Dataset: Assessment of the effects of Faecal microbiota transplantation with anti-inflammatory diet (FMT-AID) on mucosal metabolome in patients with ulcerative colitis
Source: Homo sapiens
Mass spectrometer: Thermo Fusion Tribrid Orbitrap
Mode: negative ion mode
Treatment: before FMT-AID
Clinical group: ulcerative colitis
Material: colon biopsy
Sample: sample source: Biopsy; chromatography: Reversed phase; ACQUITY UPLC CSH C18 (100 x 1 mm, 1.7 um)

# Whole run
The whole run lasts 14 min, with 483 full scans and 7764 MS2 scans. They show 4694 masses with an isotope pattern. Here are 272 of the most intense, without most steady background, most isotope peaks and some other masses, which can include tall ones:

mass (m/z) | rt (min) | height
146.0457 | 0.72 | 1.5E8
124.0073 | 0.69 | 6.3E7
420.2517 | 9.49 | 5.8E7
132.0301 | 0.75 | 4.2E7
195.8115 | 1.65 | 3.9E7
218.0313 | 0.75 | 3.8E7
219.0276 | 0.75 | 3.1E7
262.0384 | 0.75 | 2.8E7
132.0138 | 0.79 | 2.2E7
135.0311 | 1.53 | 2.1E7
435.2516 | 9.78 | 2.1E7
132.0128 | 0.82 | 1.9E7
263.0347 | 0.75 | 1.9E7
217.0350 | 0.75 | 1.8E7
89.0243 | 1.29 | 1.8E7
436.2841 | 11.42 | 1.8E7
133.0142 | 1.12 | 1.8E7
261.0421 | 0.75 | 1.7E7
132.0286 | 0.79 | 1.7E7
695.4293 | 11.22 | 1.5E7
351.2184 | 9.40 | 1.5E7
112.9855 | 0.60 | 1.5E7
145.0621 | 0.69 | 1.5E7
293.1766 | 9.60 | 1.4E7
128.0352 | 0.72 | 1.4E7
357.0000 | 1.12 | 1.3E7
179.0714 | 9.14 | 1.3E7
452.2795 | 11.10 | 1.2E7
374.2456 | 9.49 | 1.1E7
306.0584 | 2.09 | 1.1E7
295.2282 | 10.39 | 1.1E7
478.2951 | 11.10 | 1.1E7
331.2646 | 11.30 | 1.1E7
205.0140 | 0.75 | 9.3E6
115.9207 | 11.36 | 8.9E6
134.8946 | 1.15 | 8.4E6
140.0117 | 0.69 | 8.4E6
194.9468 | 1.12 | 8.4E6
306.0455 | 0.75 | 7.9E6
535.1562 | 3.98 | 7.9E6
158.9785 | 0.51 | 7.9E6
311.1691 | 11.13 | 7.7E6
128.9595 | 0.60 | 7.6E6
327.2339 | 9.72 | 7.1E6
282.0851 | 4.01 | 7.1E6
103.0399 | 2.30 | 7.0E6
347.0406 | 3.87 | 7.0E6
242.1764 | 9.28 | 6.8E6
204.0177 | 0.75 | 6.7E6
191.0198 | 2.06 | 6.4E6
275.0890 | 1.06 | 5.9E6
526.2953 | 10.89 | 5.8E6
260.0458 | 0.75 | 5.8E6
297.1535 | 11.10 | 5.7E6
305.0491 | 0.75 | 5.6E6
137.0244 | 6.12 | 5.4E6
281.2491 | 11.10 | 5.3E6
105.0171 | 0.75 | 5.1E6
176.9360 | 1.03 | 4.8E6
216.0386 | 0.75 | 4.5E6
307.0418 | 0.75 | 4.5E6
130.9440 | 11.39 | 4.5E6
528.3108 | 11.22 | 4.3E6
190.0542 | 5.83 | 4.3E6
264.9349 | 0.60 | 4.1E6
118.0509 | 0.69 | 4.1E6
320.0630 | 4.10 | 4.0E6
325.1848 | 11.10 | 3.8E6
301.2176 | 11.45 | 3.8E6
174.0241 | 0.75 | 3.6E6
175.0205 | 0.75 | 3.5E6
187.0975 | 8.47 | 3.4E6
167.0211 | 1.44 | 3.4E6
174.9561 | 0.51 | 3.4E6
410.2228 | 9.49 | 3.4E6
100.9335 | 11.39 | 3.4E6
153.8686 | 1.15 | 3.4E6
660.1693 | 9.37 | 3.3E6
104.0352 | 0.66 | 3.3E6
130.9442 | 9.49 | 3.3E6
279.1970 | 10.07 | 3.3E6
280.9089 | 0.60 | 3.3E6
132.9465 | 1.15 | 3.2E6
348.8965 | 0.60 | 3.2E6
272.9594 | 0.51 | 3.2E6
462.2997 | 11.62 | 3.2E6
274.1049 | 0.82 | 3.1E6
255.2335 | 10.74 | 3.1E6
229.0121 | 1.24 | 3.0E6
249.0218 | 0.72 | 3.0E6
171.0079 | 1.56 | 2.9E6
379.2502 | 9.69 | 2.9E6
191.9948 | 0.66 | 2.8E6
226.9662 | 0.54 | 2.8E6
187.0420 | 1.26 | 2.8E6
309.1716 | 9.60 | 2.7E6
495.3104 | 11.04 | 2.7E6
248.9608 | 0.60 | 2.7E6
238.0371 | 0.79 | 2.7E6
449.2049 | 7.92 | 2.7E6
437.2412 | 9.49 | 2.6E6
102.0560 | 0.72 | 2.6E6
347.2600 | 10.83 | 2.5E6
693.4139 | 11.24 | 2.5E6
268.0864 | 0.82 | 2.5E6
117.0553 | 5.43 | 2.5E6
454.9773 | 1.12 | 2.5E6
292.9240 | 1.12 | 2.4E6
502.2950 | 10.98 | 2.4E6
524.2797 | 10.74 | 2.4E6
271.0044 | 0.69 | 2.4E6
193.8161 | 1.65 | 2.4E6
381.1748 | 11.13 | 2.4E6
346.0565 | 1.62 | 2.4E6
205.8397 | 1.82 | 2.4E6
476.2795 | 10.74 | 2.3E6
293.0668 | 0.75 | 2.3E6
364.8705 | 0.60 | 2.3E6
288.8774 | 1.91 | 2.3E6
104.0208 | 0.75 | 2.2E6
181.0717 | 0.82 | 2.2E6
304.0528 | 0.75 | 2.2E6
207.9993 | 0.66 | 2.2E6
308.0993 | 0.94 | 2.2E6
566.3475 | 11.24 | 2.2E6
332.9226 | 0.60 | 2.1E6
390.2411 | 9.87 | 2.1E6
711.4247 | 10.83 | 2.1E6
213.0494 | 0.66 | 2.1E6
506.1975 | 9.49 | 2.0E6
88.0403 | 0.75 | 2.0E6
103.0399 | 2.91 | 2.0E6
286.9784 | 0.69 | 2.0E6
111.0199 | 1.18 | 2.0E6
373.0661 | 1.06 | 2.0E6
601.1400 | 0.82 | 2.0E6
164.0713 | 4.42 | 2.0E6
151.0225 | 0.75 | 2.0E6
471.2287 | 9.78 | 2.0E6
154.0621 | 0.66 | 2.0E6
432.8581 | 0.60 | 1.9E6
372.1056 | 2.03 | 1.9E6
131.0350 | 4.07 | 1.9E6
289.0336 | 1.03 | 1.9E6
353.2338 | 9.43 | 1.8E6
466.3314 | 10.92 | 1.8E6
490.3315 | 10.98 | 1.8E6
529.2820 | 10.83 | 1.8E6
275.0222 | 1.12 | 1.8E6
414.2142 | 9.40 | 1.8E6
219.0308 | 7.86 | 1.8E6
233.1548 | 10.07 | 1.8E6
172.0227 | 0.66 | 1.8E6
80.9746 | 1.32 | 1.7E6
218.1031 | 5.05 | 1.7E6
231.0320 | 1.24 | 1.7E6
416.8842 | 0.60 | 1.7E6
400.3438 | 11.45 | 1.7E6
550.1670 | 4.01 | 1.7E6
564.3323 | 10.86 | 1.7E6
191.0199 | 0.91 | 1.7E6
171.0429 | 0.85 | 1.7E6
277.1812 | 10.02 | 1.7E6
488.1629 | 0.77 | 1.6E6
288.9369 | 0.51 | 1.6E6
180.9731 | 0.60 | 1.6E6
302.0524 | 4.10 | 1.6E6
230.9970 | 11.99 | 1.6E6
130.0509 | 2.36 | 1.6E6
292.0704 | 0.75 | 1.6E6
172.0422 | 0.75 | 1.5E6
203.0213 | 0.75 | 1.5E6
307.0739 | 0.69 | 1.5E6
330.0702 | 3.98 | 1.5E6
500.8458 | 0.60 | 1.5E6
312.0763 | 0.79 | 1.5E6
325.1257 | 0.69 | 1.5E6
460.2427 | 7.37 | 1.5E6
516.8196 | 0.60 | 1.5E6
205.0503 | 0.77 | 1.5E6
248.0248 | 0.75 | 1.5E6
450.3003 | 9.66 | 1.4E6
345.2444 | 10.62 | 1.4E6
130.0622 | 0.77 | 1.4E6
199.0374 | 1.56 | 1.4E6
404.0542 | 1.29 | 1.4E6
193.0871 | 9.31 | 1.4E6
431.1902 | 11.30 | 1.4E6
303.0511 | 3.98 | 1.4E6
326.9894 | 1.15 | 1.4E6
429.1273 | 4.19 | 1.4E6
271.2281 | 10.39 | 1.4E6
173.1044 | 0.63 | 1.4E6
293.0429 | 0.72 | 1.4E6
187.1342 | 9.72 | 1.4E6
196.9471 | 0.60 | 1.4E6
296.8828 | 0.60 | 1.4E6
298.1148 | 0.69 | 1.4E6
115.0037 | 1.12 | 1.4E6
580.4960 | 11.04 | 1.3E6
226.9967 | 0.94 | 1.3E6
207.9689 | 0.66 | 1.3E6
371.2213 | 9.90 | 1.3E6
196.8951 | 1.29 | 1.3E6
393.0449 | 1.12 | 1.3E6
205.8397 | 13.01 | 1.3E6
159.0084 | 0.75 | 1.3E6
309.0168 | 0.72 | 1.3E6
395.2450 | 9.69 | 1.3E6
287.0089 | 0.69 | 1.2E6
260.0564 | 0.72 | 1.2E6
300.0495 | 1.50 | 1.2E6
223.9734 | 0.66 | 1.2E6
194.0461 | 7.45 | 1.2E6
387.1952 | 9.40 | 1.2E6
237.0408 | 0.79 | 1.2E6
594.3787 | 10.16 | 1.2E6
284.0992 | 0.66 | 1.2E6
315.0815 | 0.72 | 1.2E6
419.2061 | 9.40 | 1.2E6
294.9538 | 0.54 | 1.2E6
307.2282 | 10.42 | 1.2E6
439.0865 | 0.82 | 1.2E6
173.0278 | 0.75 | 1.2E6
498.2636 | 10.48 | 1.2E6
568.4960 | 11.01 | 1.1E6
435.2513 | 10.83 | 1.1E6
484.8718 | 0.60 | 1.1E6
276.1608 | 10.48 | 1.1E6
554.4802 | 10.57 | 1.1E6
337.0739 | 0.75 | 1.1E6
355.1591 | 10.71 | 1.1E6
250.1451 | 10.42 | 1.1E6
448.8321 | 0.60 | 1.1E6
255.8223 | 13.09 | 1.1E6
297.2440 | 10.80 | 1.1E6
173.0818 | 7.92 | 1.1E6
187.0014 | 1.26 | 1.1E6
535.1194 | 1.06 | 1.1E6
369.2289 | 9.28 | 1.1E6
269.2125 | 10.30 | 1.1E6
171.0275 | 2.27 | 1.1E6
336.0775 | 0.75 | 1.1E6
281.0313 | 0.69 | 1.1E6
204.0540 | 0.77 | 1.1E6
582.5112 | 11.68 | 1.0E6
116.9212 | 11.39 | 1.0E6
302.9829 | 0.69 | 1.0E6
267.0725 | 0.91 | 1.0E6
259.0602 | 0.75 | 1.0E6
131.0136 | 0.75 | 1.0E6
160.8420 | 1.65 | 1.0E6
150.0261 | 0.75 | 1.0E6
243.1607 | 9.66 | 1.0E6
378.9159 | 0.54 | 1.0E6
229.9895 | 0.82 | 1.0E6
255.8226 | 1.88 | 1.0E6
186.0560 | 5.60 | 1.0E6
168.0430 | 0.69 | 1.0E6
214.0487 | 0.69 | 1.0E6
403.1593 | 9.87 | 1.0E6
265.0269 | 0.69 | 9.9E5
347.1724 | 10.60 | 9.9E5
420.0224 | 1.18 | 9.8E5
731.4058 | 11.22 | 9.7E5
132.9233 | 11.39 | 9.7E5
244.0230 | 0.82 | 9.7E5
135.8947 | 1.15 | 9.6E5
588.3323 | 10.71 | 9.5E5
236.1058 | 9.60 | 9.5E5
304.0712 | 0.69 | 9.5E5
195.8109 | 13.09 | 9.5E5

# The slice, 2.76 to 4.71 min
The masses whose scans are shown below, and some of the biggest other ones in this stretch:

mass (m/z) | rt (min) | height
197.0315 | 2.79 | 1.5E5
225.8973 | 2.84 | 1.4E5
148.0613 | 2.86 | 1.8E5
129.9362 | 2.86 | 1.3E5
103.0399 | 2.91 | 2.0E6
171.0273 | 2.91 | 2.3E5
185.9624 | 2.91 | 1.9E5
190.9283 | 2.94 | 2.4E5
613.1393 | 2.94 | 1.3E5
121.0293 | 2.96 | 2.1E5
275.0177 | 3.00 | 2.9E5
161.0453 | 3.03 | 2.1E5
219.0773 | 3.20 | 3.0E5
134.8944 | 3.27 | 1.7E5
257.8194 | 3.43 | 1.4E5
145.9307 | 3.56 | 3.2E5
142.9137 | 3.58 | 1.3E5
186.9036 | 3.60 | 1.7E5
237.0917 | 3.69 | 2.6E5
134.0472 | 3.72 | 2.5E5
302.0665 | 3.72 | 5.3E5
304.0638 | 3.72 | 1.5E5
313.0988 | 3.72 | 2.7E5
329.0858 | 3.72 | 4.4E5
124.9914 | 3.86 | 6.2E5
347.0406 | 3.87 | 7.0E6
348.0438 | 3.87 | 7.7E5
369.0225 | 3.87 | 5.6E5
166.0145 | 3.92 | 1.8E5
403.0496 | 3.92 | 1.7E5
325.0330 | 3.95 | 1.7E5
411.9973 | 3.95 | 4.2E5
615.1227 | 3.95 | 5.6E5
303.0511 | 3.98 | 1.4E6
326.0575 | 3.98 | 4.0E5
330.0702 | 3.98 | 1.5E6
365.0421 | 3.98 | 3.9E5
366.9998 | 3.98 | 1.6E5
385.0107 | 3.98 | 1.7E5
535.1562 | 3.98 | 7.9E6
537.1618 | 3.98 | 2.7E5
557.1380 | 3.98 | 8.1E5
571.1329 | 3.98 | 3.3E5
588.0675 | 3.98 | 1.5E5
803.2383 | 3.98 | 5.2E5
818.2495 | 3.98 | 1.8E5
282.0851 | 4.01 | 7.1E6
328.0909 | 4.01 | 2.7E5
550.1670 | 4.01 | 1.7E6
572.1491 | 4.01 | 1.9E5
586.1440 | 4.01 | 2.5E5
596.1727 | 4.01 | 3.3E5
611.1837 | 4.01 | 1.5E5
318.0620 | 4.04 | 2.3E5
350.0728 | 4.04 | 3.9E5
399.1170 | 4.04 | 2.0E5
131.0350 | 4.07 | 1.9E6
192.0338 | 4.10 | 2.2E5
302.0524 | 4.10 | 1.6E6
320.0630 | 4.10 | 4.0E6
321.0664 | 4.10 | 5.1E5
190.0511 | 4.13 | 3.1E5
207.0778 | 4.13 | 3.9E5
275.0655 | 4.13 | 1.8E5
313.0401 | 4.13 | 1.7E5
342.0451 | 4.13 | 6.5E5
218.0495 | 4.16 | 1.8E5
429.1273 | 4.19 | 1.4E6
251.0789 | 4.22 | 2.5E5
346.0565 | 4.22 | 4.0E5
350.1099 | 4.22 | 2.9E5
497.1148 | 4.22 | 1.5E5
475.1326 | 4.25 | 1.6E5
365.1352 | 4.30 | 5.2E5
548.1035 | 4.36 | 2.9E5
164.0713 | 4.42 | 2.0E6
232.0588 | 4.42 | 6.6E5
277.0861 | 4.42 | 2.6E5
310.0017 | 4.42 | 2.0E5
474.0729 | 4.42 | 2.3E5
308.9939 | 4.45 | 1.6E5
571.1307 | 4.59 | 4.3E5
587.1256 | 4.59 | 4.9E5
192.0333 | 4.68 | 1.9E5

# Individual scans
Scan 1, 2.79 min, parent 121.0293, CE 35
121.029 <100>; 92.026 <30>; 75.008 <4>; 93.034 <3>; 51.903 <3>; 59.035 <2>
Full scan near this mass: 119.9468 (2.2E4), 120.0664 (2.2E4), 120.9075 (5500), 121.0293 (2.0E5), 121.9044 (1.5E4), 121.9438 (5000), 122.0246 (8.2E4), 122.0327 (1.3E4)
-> Tentatively 4-hydroxybenzaldehyde, O=Cc1ccc(O)cc1 or a related isomer (C7H6O2, [M-H]-). Estimated probability 0.64. Likely class: Organooxygen compounds.
Chance of each structure for C7H6O2 [M-H]-:
49% 4-hydroxybenzaldehyde, O=Cc1ccc(O)cc1
18% 3-Hydroxybenzaldehyde, O=Cc1cccc(O)c1
4% 3-(hydroxymethylidene)cyclopenta-1,4-diene-1-carbaldehyde, O=CC1=CC(=CO)C=C1
29% none of these
Peak assignments:
121.029 C7H5O2- precursor
93.034 C6H5O- loss of CO
92.026 C6H4O-•

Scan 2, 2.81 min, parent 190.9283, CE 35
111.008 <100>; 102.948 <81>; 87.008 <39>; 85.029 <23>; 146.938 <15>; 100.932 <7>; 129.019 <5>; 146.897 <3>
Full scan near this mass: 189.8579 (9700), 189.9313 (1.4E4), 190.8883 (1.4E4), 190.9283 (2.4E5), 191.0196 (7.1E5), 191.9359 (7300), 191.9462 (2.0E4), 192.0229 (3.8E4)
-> Likely inorganic or metal-containing ion. Estimated probability 0.80. The spectrum may be mixed.

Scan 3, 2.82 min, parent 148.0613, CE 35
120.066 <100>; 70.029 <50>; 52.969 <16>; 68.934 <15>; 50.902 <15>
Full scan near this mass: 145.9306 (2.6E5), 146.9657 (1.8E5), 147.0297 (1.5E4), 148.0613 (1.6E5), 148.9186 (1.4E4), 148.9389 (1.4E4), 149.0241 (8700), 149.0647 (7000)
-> Ion formula probably C5H10NO4-. Estimated probability 0.77.
Peak assignments:
120.066 C4H10NO3- loss of CO
70.029 C3H4NO- loss of C2H6O3

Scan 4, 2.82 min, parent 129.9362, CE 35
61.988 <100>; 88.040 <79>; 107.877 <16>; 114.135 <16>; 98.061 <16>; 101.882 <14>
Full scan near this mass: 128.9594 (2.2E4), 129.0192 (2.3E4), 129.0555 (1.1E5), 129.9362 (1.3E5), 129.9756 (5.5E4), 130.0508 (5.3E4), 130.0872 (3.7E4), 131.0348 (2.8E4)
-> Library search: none. No formula scored well. The spectrum may be mixed.

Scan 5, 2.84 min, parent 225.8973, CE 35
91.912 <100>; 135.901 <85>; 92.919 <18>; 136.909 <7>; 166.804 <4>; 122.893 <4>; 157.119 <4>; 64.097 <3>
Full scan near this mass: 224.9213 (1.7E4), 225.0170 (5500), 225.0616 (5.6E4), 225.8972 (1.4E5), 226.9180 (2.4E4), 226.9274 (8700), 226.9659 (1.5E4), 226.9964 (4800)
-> Likely inorganic or metal-containing ion. Estimated probability 0.80.

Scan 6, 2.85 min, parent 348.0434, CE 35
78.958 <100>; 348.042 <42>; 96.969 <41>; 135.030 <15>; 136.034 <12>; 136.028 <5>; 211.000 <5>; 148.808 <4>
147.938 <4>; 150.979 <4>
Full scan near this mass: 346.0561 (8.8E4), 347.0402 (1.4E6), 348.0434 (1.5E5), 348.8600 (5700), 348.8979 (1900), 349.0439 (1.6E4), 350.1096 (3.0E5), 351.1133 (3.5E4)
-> Likely Inosine-5'-monophosphate, O=c1nc[nH]c2c1ncn2C1OC(COP(=O)(O)O)C(O)C1O (C10H13N4O8P, [M-H]-). Estimated probability 0.85. Likely class: Purine nucleotides. What was isolated is the M+1 isotope of that ion.

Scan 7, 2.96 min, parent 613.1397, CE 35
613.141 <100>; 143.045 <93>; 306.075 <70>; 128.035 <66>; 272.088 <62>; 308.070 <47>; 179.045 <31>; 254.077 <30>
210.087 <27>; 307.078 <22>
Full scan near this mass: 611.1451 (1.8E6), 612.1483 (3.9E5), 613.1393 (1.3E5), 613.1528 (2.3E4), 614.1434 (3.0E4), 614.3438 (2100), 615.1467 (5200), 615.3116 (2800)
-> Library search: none. Formula candidates: C20H30N4O16P- 0.37.

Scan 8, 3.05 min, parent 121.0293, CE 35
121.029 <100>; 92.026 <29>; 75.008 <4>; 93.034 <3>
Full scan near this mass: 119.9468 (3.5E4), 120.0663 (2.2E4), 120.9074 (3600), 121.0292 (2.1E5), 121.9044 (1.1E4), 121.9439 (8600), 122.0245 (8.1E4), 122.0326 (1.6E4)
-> Tentatively 4-hydroxybenzaldehyde, O=Cc1ccc(O)cc1 or a related isomer (C7H6O2, [M-H]-). Estimated probability 0.64. Likely class: Organooxygen compounds.
Chance of each structure for C7H6O2 [M-H]-:
50% 4-hydroxybenzaldehyde, O=Cc1ccc(O)cc1
18% 3-Hydroxybenzaldehyde, O=Cc1cccc(O)c1
4% 3-(hydroxymethylidene)cyclopenta-1,4-diene-1-carbaldehyde, O=CC1=CC(=CO)C=C1
28% none of these
Peak assignments:
121.029 C7H5O2- precursor
93.034 C6H5O- loss of CO
92.026 C6H4O-•

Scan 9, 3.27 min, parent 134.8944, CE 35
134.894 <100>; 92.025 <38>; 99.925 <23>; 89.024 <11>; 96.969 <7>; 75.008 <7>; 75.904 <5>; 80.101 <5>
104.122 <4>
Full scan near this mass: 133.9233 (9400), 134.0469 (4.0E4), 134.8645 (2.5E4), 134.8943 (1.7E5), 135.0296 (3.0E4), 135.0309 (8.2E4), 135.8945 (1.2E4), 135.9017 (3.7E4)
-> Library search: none. No formula scored well.

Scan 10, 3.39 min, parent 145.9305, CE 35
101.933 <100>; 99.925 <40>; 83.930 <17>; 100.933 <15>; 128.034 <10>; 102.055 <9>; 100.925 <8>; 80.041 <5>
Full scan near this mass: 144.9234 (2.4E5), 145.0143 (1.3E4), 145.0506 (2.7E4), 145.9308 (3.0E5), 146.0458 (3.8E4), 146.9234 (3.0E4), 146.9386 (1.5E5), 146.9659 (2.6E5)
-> Likely inorganic or metal-containing ion. Estimated probability 0.80.

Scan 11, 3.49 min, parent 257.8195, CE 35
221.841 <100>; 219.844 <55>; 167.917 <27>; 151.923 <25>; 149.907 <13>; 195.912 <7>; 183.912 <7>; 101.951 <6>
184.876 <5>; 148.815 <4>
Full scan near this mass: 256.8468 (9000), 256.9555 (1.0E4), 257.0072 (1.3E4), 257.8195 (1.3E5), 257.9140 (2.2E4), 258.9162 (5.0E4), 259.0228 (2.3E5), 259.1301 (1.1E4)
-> Likely inorganic or metal-containing ion. Estimated probability 0.80.

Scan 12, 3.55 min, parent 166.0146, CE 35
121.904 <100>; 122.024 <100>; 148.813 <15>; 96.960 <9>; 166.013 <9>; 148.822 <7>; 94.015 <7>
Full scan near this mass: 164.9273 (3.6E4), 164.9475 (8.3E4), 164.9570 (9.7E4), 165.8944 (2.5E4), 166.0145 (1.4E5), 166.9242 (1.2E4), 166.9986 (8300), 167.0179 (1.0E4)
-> Likely formula C7H5NO4 ([M-H]-, ion C7H4NO4-). Some main peaks are unassigned, so the spectrum may be mixed.

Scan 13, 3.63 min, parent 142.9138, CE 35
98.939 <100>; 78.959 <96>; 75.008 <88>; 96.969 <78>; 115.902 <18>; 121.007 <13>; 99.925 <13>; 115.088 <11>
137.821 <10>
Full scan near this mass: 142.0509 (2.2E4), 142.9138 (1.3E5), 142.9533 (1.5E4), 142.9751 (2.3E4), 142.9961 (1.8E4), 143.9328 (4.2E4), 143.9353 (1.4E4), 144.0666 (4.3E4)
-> Likely inorganic or metal-containing ion. Estimated probability 0.80.

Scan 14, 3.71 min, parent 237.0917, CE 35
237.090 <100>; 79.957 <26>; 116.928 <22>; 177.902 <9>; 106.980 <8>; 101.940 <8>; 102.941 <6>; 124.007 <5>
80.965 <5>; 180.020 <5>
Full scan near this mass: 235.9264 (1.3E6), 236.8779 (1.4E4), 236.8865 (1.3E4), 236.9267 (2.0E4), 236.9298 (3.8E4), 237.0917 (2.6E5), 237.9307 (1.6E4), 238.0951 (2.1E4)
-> Likely formula C8H18N2O4S ([M-H]-, ion C8H17N2O4S-).

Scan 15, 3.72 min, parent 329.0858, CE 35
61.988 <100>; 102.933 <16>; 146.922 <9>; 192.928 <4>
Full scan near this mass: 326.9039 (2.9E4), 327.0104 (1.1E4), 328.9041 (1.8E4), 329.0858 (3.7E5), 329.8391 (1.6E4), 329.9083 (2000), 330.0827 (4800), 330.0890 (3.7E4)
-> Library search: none. Formula candidates: C8H18N4O8P- 0.24.

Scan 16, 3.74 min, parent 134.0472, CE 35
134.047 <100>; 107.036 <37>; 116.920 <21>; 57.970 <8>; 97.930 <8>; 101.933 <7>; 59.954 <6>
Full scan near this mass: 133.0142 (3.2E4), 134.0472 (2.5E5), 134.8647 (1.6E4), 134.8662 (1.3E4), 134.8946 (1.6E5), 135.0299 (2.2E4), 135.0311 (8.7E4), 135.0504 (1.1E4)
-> Composition C5H4N5-; not identified further. This scan alone may not settle the call.

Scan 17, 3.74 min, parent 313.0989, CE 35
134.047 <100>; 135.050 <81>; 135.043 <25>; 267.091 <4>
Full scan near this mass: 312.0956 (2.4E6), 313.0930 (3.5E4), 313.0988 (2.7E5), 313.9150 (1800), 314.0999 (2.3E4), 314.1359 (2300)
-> Composition C11H14N5O6-; not identified further. What was isolated is the M+1 isotope of that ion. Estimated probability 0.98.

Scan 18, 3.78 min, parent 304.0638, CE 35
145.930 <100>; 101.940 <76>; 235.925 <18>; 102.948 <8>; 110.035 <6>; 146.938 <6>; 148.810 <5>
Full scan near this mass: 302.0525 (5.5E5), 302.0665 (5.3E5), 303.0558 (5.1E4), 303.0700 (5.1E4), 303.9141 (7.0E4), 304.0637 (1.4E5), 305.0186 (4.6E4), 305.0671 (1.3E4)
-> Likely inorganic or metal-containing ion. Estimated probability 0.80.

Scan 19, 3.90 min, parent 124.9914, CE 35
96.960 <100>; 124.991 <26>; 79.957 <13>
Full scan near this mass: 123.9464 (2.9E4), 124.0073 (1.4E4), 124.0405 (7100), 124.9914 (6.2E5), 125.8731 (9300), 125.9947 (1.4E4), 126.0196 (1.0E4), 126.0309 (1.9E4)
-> Likely Ethyl sulfate, CCOS(=O)(=O)O or a close isomer (C2H6O4S, [M-H]-). Estimated probability 0.83. Likely class: Organic sulfuric acids and derivatives.
Chance of each structure for C2H6O4S [M-H]-:
48% Ethyl sulfate, CCOS(=O)(=O)O
52% none of these
Peak assignments:
124.991 C2H5O4S- precursor
96.960 HO4S- loss of C2H4

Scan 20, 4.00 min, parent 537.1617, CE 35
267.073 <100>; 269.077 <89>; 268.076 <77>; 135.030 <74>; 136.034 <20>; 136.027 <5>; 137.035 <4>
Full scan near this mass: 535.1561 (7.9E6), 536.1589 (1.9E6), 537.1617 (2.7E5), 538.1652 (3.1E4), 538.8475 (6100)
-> Ion formula probably C20H23N8O10-. What was isolated is the M+2 isotope of that ion. Estimated probability 0.84.

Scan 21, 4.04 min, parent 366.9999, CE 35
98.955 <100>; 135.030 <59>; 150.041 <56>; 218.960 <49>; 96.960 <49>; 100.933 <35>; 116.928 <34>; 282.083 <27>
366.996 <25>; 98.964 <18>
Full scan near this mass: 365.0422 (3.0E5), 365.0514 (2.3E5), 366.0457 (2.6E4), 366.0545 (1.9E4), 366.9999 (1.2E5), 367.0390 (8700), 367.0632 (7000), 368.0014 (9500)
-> Likely inorganic or metal-containing ion. Estimated probability 0.80.

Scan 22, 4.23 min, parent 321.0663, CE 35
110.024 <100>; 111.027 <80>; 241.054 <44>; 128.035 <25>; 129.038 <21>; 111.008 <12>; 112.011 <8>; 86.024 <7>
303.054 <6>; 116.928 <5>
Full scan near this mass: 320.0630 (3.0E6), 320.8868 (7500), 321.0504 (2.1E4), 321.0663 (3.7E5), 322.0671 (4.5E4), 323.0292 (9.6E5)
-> Composition C11H14NO10-; not identified further. What was isolated is the M+1 isotope of that ion.

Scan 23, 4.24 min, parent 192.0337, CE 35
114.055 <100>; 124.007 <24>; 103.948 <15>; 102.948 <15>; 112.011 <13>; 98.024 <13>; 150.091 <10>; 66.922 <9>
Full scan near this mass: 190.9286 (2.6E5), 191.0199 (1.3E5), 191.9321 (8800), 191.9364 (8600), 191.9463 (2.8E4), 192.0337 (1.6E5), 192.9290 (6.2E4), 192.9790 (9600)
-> Ion formula probably C6H10NO4S-. Estimated probability 0.86.
Chance of each structure for C6H11NO4S [M-H]-:
12% Lactoylcysteine, CC(O)C(=O)NC(CS)C(=O)O
88% none of these
Peak assignments:
124.007 C2H6NO3S- loss of C4H4O
114.055 C5H8NO2- loss of CH2O2S
98.024 C4H4NO2- loss of C2H6O2S

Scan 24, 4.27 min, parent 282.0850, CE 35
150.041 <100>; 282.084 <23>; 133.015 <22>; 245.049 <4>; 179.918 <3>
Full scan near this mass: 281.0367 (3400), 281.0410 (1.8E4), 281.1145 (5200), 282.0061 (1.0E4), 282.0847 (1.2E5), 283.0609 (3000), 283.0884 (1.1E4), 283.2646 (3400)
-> Tentatively Guanosine, Nc1nc2c(ncn2C2OC(CO)C(O)C2O)c(=O)[nH]1 or a related isomer (C10H13N5O5, [M-H]-). Estimated probability 0.52.
Chance of each structure for C10H13N5O5 [M-H]-:
41% Guanosine, Nc1nc2c(ncn2C2OC(CO)C(O)C2O)c(=O)[nH]1
18% Crotonoside, Nc1nc(O)nc2c1ncn2C1OC(CO)C(O)C1O
6% 9-pentofuranosyl-9H-purin-6-amine 1-oxide, N=c1c2ncn(C3OC(CO)C(O)C3O)c2ncn1O
35% none of these
Peak assignments:
282.084 C10H12N5O5- precursor
150.041 C5H4N5O- loss of C5H8O4

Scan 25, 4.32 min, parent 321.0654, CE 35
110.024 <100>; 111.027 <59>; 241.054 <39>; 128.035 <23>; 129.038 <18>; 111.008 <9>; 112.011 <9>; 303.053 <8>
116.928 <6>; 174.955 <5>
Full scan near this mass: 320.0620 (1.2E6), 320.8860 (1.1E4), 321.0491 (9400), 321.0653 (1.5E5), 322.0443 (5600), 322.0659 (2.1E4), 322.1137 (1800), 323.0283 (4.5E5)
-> Likely formula C11H15NO10 ([M-H]-, ion C11H14NO10-). Estimated probability 0.86. Likely class: Carboxylic acids and derivatives. What was isolated is the M+1 isotope of that ion.

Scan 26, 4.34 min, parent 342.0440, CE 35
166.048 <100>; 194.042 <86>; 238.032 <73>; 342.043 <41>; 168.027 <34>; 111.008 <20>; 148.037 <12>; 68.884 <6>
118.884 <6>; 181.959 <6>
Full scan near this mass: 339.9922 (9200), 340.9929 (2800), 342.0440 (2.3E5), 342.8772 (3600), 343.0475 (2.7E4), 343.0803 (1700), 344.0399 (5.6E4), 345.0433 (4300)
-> Likely formula C11H15NO10 ([M+Na-2H]-, ion C11H13NNaO10-). Estimated probability 0.88. Likely class: Carboxylic acids and derivatives. This ion alone may not settle the call.
Peak assignments:
342.043 C11H13NNaO10- precursor
238.032 C8H9NNaO6- loss of C3H4O4
194.042 C7H9NNaO4- loss of C4H4O6
168.027 C5H7NNaO4- loss of C6H6O6
166.048 C6H9NNaO3- loss of C5H4O7
148.037 C6H7NNaO2- loss of C5H6O8
111.008 C5H3O3-

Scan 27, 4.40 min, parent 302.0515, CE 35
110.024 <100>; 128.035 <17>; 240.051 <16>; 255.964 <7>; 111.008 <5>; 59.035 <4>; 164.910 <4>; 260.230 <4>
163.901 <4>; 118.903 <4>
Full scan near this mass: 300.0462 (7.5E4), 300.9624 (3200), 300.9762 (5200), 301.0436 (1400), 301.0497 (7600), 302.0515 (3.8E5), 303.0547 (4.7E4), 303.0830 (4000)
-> Ion formula probably C11H12NO9-. This scan alone may not settle the call. Estimated probability 0.80.
Peak assignments:
240.051 C10H10NO6- loss of CH2O3
128.035 C5H6NO3- loss of C6H6O6
111.008 C5H3O3- loss of C6H9NO6
110.024 C5H4NO2- loss of C6H8O7

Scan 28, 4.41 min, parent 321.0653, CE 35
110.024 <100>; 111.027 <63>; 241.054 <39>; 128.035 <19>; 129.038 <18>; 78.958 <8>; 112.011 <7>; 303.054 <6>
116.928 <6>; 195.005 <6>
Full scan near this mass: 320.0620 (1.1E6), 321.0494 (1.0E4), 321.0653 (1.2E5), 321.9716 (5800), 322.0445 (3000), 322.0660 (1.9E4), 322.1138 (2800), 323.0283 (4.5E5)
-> Composition C11H14NO10-; not identified further. What was isolated is the M+1 isotope of that ion.

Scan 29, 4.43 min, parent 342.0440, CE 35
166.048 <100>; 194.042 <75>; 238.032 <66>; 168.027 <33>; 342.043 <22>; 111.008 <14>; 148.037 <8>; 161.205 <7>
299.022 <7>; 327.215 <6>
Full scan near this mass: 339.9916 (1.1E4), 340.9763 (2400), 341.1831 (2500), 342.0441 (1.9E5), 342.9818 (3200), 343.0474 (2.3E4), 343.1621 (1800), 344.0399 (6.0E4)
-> Likely formula C11H15NO10 ([M+Na-2H]-, ion C11H13NNaO10-). Estimated probability 0.89. Likely class: Carboxylic acids and derivatives. This ion alone may not settle the call.
Peak assignments:
342.043 C11H13NNaO10- precursor
238.032 C8H9NNaO6- loss of C3H4O4
194.042 C7H9NNaO4- loss of C4H4O6
168.027 C5H7NNaO4- loss of C6H6O6
166.048 C6H9NNaO3- loss of C5H4O7
148.037 C6H7NNaO2- loss of C5H6O8
111.008 C5H3O3-

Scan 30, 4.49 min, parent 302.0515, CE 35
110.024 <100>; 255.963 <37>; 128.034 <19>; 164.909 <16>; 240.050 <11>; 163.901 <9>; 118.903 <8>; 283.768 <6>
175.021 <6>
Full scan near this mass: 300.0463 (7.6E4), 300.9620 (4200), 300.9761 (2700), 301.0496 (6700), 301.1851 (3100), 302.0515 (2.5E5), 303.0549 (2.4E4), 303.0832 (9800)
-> Ion formula probably C11H12NO9-. This scan alone may not settle the call. Estimated probability 0.80.
Peak assignments:
240.050 C10H10NO6- loss of CH2O3
128.034 C5H6NO3- loss of C6H6O6
110.024 C5H4NO2- loss of C6H8O7

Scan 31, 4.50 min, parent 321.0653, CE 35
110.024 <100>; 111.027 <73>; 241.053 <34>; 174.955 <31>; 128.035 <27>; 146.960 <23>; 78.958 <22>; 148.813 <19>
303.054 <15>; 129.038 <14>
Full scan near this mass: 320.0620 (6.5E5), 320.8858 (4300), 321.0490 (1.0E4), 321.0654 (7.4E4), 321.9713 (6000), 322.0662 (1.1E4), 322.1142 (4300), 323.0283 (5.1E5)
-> Ion formula probably C11H14NO10-. What was isolated is the M+1 isotope of that ion.

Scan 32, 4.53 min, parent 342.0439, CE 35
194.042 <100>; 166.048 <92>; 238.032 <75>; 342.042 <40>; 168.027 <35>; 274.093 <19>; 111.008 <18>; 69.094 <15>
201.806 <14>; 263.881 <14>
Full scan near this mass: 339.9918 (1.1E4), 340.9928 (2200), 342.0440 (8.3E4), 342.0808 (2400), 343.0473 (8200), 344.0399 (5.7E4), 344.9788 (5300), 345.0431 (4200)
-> Likely formula C11H15NO10 ([M+Na-2H]-, ion C11H13NNaO10-). Estimated probability 0.87. Likely class: Carboxylic acids and derivatives. This ion alone may not settle the call.
Peak assignments:
342.042 C11H13NNaO10- precursor
238.032 C8H9NNaO6- loss of C3H4O4
194.042 C7H9NNaO4- loss of C4H4O6
168.027 C5H7NNaO4- loss of C6H6O6
166.048 C6H9NNaO3- loss of C5H4O7
111.008 C5H3O3-

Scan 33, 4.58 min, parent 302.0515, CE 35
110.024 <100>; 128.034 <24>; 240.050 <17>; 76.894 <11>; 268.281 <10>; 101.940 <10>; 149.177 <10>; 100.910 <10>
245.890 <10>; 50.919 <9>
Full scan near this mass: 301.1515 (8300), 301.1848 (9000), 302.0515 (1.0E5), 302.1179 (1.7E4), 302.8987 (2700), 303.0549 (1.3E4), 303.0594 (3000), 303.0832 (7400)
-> Ion formula probably C11H12NO9-. This ion alone may not settle the call. Estimated probability 0.74.
Peak assignments:
240.050 C10H10NO6- loss of CH2O3
128.034 C5H6NO3- loss of C6H6O6
110.024 C5H4NO2- loss of C6H8O7

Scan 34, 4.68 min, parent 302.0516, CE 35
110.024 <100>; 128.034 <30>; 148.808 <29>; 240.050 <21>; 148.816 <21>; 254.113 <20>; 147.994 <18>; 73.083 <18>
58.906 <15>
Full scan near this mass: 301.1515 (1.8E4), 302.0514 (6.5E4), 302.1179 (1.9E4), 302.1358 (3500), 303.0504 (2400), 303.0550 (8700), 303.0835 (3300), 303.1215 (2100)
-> Likely formula C11H13NO9 ([M-H]-, ion C11H12NO9-). Estimated probability 0.91. Likely class: Carboxylic acids and derivatives. This scan alone may not settle the call.
Chance of each structure for C11H13NO9 [M-H]-:
11% O=C(O)CCC(C(=O)O)N1C(=O)CC(O)(CC(=O)O)C1=O
10% O=C(O)C=C(CC(=O)NC(CCC(=O)O)C(=O)O)C(=O)O (in silico)
79% none of these
Peak assignments:
240.050 C10H10NO6- loss of CH2O3
128.034 C5H6NO3- loss of C6H6O6
110.024 C5H4NO2- loss of C6H8O7

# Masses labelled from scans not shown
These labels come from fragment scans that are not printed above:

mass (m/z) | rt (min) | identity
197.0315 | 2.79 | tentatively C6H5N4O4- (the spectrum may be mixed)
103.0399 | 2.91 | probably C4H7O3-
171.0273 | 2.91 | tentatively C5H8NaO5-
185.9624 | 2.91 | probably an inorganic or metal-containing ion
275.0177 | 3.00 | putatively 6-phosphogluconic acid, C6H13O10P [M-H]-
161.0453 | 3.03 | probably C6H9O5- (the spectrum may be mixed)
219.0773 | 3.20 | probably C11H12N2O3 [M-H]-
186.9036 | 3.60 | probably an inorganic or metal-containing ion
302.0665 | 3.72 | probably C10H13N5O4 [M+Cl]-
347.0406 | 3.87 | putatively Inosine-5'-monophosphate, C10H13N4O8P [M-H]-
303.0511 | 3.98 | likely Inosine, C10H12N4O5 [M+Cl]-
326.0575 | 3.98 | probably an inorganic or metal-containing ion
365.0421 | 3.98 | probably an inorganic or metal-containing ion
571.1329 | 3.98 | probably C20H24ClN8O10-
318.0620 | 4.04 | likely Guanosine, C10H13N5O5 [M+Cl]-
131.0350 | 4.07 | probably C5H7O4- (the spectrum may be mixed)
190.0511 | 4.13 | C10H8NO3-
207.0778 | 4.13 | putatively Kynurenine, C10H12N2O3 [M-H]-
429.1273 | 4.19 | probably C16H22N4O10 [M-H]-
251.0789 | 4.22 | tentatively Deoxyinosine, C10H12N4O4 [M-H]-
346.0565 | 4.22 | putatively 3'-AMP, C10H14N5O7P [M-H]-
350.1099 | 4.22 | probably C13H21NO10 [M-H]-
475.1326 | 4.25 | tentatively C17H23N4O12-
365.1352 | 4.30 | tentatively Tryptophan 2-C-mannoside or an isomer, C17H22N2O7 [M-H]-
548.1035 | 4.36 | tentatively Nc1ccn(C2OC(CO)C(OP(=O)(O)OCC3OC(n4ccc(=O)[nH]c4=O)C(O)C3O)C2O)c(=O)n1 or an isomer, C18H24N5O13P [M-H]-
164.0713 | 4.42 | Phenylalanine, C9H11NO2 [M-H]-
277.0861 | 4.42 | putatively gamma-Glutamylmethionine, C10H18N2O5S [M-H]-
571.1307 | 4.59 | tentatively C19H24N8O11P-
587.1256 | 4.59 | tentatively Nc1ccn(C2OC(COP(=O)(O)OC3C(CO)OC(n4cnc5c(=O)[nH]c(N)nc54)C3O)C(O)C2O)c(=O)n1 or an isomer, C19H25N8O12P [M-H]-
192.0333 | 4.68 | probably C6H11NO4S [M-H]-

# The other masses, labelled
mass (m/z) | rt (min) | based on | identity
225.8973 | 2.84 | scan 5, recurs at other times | probably an inorganic or metal-containing ion (perhaps background, or a peak's tail)
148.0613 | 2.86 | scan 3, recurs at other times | tentatively C5H10NO4- (perhaps background, or a peak's tail)
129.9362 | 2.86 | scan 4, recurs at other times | unknown (perhaps background, or a peak's tail)
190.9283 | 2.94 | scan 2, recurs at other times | probably an inorganic or metal-containing ion (perhaps background, or a peak's tail)
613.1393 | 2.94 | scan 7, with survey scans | probably an isotope peak of 611.1452
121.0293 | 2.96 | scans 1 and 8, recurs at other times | tentatively 4-hydroxybenzaldehyde or an isomer, C7H6O2 [M-H]- (perhaps background, or a peak's tail)
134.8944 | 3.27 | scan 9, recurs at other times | unknown (perhaps background, or a peak's tail)
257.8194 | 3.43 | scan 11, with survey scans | probably an isotope peak of 255.8223
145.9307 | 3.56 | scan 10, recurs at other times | probably an inorganic or metal-containing ion (perhaps background, or a peak's tail)
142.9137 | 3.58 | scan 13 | probably an inorganic or metal-containing ion
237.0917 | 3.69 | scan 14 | probably C8H18N2O4S [M-H]-
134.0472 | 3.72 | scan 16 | probably C5H4N5-
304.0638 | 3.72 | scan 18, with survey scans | probably an isotope peak of 302.0665
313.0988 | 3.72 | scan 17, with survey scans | probably an isotope peak of 312.0956
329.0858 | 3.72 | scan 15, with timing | probably [M+NO3]- of the molecule that gives 302.0665 (C10H13N5O4)
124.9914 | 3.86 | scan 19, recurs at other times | likely Ethyl sulfate or an isomer, C2H6O4S [M-H]- (perhaps background, or a peak's tail)
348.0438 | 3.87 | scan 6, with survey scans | probably an isotope peak of 347.0406
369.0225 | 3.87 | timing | probably [M+Na-2H]- of the molecule that gives 347.0406 (putatively Inosine-5'-monophosphate)
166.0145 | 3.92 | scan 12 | probably C7H5NO4 [M-H]- (the spectrum may be mixed)
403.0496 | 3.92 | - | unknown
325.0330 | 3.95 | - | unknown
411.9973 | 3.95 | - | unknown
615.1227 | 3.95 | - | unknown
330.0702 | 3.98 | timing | probably [M+NO3]- of the molecule that gives 303.0511 (likely Inosine)
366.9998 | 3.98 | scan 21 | probably an inorganic or metal-containing ion
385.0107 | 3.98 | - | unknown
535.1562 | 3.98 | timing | probably [2M-H]- of the molecule that gives 303.0511 (likely Inosine)
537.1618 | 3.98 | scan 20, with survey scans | probably an isotope peak of 535.1562
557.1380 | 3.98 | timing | probably [2M+Na-2H]- of the molecule that gives 303.0511 (likely Inosine)
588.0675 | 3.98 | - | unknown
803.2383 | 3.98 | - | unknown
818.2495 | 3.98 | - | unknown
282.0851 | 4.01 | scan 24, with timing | probably [M-H]- of the molecule that gives 318.0620 (likely Guanosine)
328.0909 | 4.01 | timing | probably [M+HCOO]- of the molecule that gives 318.0620 (likely Guanosine)
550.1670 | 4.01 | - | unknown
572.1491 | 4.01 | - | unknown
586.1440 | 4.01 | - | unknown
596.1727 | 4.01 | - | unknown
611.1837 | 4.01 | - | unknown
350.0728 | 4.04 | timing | probably [M-H+HCOONa]- of the molecule that gives 318.0620 (likely Guanosine)
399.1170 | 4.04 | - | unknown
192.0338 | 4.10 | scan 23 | tentatively C6H10NO4S-
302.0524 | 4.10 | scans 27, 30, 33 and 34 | probably C11H13NO9 [M-H]-
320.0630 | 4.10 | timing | probably [M-H]- of the molecule that gives 342.0451 (C11H15NO10)
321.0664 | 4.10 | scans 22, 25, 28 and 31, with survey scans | probably an isotope peak of 320.0630
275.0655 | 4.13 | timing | probably [M-H+HCOONa]- of the molecule that gives 207.0778 (putatively Kynurenine)
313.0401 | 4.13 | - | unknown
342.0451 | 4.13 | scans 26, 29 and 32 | probably C11H15NO10 [M+Na-2H]-
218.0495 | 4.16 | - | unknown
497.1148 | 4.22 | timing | probably [M-H+HCOONa]- of the molecule that gives 429.1273 (C16H22N4O10)
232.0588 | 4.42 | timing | probably [M-H+HCOONa]- of the molecule that gives 164.0713 (Phenylalanine)
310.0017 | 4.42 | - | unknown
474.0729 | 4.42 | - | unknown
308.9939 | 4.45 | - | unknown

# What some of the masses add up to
- At 3.72 min, 2 masses probably come from one molecule, C10H13N5O4: 302.0665 [M+Cl]- and 329.0858 [M+NO3]-.
- At 3.87 min, 2 masses probably come from one molecule, putatively Inosine-5'-monophosphate (C10H13N4O8P): 347.0406 [M-H]- and 369.0225 [M+Na-2H]-.
- At 3.98 min, 4 masses probably come from one molecule, likely Inosine (C10H12N4O5): 303.0511 [M+Cl]-, 330.0702 [M+NO3]-, 535.1562 [2M-H]- and 557.1380 [2M+Na-2H]-.
- At 4.04 min, 4 masses probably come from one molecule, likely Guanosine (C10H13N5O5): 318.0620 [M+Cl]-, 282.0851 [M-H]-, 328.0909 [M+HCOO]- and 350.0728 [M-H+HCOONa]-.
- At 4.13 min, 2 masses probably come from one molecule, putatively Kynurenine (C10H12N2O3): 207.0778 [M-H]- and 275.0655 [M-H+HCOONa]-.
- At 4.13 min, 2 masses probably come from one molecule, C11H15NO10: 342.0451 [M+Na-2H]- and 320.0630 [M-H]-.
- At 4.19 min, 2 masses probably come from one molecule, C16H22N4O10: 429.1273 [M-H]- and 497.1148 [M-H+HCOONa]-.
- At 4.42 min, 2 masses probably come from one molecule, Phenylalanine (C9H11NO2): 164.0713 [M-H]- and 232.0588 [M-H+HCOONa]-.